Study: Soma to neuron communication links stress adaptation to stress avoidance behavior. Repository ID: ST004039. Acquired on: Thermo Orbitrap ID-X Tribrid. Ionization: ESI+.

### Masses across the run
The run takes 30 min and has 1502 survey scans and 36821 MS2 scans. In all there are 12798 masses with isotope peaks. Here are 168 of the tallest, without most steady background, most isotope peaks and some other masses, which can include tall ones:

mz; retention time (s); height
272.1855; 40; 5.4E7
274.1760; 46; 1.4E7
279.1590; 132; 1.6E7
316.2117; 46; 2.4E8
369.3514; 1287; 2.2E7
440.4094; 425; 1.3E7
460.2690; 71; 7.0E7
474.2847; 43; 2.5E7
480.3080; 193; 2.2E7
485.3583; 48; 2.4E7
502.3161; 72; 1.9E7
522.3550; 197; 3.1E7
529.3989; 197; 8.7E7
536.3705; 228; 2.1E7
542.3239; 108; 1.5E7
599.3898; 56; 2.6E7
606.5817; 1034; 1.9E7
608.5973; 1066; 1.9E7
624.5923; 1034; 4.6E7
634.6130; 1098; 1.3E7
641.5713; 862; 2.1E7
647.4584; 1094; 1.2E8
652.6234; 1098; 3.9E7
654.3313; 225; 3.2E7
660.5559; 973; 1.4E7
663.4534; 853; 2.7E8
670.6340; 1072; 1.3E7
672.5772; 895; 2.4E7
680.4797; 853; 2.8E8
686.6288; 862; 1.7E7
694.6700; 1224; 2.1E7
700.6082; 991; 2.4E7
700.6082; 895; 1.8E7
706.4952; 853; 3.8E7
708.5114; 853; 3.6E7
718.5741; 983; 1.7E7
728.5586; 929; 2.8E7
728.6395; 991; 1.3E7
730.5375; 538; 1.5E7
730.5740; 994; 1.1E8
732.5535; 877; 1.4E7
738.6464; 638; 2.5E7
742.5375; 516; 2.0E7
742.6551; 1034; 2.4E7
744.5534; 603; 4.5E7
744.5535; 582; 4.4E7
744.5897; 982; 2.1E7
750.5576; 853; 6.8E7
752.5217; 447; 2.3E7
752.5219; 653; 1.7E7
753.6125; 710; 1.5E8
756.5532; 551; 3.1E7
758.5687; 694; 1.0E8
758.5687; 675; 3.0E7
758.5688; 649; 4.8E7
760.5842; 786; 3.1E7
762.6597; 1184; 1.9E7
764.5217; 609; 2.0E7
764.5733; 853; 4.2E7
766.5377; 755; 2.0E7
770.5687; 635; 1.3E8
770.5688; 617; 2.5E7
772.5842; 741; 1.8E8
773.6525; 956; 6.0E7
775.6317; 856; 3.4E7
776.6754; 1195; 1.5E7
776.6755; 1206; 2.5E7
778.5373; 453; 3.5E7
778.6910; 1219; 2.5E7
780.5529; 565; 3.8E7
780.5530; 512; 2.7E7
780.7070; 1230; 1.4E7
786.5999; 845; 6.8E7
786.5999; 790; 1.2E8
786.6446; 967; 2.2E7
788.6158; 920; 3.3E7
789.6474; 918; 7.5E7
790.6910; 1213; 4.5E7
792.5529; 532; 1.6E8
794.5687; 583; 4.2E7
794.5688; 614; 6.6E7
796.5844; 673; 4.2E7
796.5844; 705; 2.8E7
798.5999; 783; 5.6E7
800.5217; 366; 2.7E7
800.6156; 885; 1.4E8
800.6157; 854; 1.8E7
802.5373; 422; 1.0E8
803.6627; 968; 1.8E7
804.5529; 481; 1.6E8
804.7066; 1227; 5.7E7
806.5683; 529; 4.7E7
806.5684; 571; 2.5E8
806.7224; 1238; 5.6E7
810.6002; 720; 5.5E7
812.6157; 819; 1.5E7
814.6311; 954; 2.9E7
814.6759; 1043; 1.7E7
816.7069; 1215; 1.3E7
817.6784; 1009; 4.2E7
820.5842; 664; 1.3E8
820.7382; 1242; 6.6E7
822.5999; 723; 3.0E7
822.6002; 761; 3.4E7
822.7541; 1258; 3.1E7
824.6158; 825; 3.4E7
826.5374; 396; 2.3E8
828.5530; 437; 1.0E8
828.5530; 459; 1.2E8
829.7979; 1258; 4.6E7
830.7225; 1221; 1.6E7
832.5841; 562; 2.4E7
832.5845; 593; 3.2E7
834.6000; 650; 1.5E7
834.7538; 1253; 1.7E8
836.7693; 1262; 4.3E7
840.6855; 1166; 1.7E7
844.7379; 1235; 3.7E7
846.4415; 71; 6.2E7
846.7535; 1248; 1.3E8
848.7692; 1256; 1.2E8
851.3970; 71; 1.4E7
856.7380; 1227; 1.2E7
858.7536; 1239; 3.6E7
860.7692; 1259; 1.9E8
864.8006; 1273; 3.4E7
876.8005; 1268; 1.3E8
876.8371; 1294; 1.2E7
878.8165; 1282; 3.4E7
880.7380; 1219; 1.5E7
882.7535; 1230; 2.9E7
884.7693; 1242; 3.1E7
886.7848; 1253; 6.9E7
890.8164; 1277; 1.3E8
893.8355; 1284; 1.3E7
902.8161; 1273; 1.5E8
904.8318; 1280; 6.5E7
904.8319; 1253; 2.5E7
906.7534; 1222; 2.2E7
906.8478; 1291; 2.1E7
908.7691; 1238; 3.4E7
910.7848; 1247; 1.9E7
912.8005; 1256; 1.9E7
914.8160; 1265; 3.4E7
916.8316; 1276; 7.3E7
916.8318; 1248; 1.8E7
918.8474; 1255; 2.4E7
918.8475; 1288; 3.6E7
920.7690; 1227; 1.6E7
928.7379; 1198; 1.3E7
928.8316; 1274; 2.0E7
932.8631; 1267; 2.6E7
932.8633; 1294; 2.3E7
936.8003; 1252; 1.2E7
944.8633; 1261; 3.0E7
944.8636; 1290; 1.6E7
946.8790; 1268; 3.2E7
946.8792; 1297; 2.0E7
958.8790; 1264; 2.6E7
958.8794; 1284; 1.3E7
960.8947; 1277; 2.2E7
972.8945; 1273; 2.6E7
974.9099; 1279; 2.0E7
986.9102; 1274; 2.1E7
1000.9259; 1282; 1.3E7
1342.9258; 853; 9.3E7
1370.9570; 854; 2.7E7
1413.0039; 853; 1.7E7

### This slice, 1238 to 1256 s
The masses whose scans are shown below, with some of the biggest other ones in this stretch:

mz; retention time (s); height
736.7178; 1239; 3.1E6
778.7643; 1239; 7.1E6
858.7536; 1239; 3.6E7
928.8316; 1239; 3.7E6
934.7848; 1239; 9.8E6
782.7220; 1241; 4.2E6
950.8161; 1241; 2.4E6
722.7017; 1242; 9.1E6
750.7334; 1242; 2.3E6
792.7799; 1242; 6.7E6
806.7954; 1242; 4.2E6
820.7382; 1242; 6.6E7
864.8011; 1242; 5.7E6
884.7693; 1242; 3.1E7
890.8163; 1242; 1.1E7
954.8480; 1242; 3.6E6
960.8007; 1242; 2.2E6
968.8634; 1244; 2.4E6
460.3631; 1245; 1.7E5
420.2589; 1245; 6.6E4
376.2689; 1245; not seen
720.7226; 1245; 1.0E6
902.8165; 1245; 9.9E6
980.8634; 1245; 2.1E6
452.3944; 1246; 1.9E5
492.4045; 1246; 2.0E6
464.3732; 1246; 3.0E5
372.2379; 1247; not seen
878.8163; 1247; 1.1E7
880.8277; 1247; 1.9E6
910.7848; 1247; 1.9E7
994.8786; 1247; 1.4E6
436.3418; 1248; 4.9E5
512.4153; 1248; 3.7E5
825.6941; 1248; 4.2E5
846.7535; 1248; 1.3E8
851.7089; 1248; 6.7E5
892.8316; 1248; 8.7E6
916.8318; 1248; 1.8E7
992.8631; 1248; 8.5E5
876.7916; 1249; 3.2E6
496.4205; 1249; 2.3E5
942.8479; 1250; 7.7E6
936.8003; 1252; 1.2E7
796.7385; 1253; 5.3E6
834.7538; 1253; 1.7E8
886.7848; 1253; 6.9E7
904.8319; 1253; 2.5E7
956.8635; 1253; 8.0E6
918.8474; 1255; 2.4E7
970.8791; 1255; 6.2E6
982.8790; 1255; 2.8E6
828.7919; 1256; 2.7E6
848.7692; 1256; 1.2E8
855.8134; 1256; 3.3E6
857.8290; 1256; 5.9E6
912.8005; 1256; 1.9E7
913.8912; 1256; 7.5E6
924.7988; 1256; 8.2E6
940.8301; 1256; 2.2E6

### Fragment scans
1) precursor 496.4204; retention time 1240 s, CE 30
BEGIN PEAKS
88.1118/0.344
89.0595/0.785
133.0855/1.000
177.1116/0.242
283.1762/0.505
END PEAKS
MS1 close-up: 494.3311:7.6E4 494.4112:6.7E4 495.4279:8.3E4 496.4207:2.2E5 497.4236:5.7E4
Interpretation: The ion is C26H58NO7+. Class: Organooxygen compounds.

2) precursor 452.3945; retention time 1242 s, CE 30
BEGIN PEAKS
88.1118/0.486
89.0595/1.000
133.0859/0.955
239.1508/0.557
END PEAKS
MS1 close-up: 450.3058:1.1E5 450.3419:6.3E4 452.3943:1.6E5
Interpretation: Tentative composition C24H54NO6+. Class: Organooxygen compounds.

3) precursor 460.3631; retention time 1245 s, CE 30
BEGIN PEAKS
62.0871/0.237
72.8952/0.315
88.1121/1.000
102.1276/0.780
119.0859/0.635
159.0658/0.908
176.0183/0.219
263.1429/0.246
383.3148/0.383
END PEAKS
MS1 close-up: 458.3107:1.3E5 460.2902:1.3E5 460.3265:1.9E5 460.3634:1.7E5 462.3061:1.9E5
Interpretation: The ion is C25H50NO6+.
Annotated peaks:
  383.3148 C23H43O4+
  159.0658 C7H11O4+
  119.0859 C9H11+

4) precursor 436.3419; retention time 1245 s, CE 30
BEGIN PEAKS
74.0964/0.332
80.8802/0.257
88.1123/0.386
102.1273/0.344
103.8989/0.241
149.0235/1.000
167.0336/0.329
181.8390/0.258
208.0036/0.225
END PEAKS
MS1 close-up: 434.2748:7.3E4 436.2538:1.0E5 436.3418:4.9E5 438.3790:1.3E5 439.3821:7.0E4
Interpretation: The ion is C26H46NO4+. Class: Benzene and substituted derivatives.
Annotated peaks:
  167.0336 C8H7O4+
  149.0235 C8H5O3+

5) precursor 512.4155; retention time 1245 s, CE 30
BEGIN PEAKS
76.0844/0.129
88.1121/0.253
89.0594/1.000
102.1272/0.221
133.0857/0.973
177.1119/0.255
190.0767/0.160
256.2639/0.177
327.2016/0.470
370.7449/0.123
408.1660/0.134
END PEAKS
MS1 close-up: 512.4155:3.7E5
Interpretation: The ion is C26H58NO8+. Class: Organooxygen compounds.
Annotated peaks:
  327.2016 C14H31O8+
  256.2639 C16H34NO+
  177.1119 C8H17O4+
  133.0857 C6H13O3+
  89.0594 C4H9O2+

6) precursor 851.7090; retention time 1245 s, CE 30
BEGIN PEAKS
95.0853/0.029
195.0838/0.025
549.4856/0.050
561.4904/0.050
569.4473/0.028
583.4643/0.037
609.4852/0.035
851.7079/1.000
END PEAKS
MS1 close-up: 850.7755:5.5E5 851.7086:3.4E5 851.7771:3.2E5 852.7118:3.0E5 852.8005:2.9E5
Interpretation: The ion is C53H96NaO6+. This ion alone may not settle the call.

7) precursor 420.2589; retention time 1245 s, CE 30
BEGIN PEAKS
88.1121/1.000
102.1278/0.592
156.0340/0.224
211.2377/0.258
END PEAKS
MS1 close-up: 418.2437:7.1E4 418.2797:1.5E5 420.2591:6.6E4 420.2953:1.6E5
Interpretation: Tentative composition C20H38NO8+. The spectrum may be mixed.
Annotated peaks:
  102.1278 C6H16N+
  88.1121 C5H14N+

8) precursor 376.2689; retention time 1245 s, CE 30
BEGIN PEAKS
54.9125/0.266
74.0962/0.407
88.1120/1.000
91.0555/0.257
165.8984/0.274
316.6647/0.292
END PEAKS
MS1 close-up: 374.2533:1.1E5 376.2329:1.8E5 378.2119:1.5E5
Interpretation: Tentative composition C19H38NO6+. A better scan would help confirm this.
Annotated peaks:
  88.1120 C5H14N+
  74.0962 C4H12N+

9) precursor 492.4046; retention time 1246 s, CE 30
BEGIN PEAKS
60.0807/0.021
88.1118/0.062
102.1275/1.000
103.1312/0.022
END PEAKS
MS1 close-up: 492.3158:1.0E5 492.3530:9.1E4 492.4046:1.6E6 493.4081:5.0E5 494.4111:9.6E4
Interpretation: Tentative composition C30H54NO4+.
Annotated peaks:
  102.1275 C6H16N+
  88.1118 C5H14N+

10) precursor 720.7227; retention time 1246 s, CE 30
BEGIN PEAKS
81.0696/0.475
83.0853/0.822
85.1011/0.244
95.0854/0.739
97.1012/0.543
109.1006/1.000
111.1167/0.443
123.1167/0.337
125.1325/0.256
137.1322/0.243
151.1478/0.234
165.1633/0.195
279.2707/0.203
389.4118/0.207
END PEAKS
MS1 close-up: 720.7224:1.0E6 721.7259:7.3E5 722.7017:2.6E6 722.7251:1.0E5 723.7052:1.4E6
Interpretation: Tentative composition C47H94NO3+.
Annotated peaks:
  165.1633 C12H21+
  151.1478 C11H19+
  137.1322 C10H17+
  125.1325 C9H17+
  123.1167 C9H15+
  111.1167 C8H15+
  109.1006 C8H13+
  97.1012 C7H13+
  95.0854 C7H11+
  85.1011 C6H13+
  83.0853 C6H11+
  81.0696 C6H9+

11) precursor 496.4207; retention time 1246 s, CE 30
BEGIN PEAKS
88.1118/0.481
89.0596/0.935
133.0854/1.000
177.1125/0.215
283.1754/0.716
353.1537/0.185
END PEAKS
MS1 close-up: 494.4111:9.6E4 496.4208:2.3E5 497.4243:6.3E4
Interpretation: The ion is C26H58NO7+.
Annotated peaks:
  283.1754 C12H27O7+

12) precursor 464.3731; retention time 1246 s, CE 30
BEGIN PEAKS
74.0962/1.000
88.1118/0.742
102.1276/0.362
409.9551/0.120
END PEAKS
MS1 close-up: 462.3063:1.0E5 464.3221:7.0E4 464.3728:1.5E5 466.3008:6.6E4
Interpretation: The ion is C28H50NO4+.
Annotated peaks:
  102.1276 C6H16N+
  88.1118 C5H14N+
  74.0962 C4H12N+

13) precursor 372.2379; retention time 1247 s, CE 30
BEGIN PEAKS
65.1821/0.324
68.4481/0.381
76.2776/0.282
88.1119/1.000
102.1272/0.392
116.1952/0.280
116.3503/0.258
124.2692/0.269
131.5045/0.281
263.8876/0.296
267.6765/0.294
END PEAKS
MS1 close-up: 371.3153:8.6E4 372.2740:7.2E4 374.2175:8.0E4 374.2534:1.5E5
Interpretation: Tentative composition C19H34NO6+. Some main peaks are unassigned, so the spectrum may be mixed.

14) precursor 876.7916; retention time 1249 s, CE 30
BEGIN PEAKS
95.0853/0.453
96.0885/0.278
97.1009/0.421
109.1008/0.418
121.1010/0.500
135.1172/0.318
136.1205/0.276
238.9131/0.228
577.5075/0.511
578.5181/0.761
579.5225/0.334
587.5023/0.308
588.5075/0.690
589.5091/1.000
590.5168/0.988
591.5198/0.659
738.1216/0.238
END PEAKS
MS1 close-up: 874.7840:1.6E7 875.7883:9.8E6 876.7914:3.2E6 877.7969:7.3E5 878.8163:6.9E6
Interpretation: Tentative composition C55H104NO6+. What was isolated is the M+2 isotope of that ion.

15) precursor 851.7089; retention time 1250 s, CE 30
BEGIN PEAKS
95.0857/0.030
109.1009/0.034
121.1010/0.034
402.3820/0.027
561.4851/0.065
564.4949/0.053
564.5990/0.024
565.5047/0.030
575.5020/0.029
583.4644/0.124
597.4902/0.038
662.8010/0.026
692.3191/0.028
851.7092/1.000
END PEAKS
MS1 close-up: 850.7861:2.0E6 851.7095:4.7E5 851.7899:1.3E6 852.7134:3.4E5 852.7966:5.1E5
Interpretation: The ion is C53H96NaO6+. This ion alone may not settle the call. The spectrum may be mixed.

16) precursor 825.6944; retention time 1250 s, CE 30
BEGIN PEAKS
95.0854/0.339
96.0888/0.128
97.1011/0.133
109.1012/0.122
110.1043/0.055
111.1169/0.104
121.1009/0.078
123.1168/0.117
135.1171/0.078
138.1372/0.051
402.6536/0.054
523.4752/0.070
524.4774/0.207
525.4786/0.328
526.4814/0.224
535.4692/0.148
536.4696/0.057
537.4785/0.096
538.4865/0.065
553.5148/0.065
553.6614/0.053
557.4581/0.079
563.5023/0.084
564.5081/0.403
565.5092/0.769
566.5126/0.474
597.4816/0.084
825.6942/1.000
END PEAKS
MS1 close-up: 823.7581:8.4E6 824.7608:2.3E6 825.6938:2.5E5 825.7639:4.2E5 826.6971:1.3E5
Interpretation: The ion is C51H94NaO6+. The spectrum may be mixed.

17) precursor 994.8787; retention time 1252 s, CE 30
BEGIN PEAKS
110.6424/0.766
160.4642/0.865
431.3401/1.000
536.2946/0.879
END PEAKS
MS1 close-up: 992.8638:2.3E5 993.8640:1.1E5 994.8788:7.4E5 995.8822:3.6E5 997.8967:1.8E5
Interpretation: Tentative composition C64H116NO6+. A better scan would help confirm this. Some main peaks are unassigned, so the spectrum may be mixed.

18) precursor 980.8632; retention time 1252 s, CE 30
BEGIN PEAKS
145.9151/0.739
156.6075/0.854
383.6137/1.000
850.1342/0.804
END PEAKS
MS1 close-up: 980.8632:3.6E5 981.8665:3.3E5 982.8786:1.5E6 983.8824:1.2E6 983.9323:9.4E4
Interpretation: Tentative composition C63H114NO6+. A better scan would help confirm this. Some main peaks are unassigned, so the spectrum may be mixed.

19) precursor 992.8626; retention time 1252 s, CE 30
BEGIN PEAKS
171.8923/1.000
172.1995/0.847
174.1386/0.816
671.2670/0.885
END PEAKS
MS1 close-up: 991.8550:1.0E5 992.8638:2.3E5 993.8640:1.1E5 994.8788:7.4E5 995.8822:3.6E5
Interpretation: Tentative composition C64H114NO6+. A better scan would help confirm this. Some main peaks are unassigned, so the spectrum may be mixed.

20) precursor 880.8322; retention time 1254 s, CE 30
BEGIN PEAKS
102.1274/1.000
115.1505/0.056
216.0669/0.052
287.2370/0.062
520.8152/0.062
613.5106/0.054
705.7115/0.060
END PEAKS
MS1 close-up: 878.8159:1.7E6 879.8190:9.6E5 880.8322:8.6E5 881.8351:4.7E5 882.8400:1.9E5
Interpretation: Tentative composition C55H110NO6+.
Annotated peaks:
  705.7115 C47H93O3+
  287.2370 C20H31O+

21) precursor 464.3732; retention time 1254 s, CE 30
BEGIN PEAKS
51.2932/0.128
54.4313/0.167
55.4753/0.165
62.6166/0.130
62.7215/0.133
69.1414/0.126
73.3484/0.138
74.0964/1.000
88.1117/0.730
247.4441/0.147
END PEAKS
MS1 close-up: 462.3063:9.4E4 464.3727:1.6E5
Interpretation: The ion is C28H50NO4+.
Annotated peaks:
  88.1117 C5H14N+
  74.0964 C4H12N+

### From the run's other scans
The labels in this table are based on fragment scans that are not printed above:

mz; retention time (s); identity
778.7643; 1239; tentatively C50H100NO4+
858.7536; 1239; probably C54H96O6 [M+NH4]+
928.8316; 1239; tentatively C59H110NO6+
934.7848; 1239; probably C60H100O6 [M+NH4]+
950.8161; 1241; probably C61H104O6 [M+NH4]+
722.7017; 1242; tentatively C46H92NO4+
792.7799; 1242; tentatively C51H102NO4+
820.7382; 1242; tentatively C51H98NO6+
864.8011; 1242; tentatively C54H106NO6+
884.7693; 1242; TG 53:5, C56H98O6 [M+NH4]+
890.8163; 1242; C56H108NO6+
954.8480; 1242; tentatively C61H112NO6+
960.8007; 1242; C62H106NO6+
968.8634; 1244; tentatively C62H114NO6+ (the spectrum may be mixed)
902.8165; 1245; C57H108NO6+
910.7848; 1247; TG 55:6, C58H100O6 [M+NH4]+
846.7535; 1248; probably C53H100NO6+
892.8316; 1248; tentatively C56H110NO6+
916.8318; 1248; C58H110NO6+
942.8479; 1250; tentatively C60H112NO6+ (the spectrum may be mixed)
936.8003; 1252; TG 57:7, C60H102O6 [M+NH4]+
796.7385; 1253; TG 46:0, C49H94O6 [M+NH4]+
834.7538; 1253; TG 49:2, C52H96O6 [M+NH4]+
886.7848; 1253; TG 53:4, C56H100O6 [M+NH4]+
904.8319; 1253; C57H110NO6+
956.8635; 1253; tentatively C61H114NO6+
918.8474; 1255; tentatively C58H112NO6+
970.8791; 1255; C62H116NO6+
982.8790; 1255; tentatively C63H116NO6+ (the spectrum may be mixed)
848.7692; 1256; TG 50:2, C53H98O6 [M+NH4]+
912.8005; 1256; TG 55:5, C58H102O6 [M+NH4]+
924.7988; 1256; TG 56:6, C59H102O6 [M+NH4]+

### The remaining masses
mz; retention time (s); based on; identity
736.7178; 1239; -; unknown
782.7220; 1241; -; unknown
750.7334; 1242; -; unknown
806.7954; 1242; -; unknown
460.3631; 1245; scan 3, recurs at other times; C25H50NO6+ (perhaps background, or a peak's tail)
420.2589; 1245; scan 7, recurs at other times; tentatively C20H38NO8+ (the spectrum may be mixed) (perhaps background, or a peak's tail)
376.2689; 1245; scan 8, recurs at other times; tentatively C19H38NO6+ (not in the survey scan, so doubtful) (perhaps background, or a peak's tail)
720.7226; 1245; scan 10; tentatively C47H94NO3+
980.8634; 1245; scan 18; tentatively C63H114NO6+ (the spectrum may be mixed)
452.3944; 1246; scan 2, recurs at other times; tentatively C24H54NO6+ (perhaps background, or a peak's tail)
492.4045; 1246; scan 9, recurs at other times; tentatively C30H54NO4+ (perhaps background, or a peak's tail)
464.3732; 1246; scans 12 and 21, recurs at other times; C28H50NO4+ (perhaps background, or a peak's tail)
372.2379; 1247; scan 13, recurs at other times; tentatively C19H34NO6+ (the spectrum may be mixed) (not in the survey scan, so doubtful) (perhaps background, or a peak's tail)
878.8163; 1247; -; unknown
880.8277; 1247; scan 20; tentatively C55H110NO6+
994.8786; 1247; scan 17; tentatively C64H116NO6+ (the spectrum may be mixed)
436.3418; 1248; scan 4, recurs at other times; C26H46NO4+ (perhaps background, or a peak's tail)
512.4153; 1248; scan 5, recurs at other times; C26H58NO8+ (perhaps background, or a peak's tail)
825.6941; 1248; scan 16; probably C51H94NaO6+ (the spectrum may be mixed)
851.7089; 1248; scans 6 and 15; probably C53H96NaO6+
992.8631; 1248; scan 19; tentatively C64H114NO6+ (the spectrum may be mixed)
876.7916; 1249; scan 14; perhaps an isotope peak of C55H104NO6+
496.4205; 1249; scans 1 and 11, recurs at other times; C26H58NO7+ (perhaps background, or a peak's tail)
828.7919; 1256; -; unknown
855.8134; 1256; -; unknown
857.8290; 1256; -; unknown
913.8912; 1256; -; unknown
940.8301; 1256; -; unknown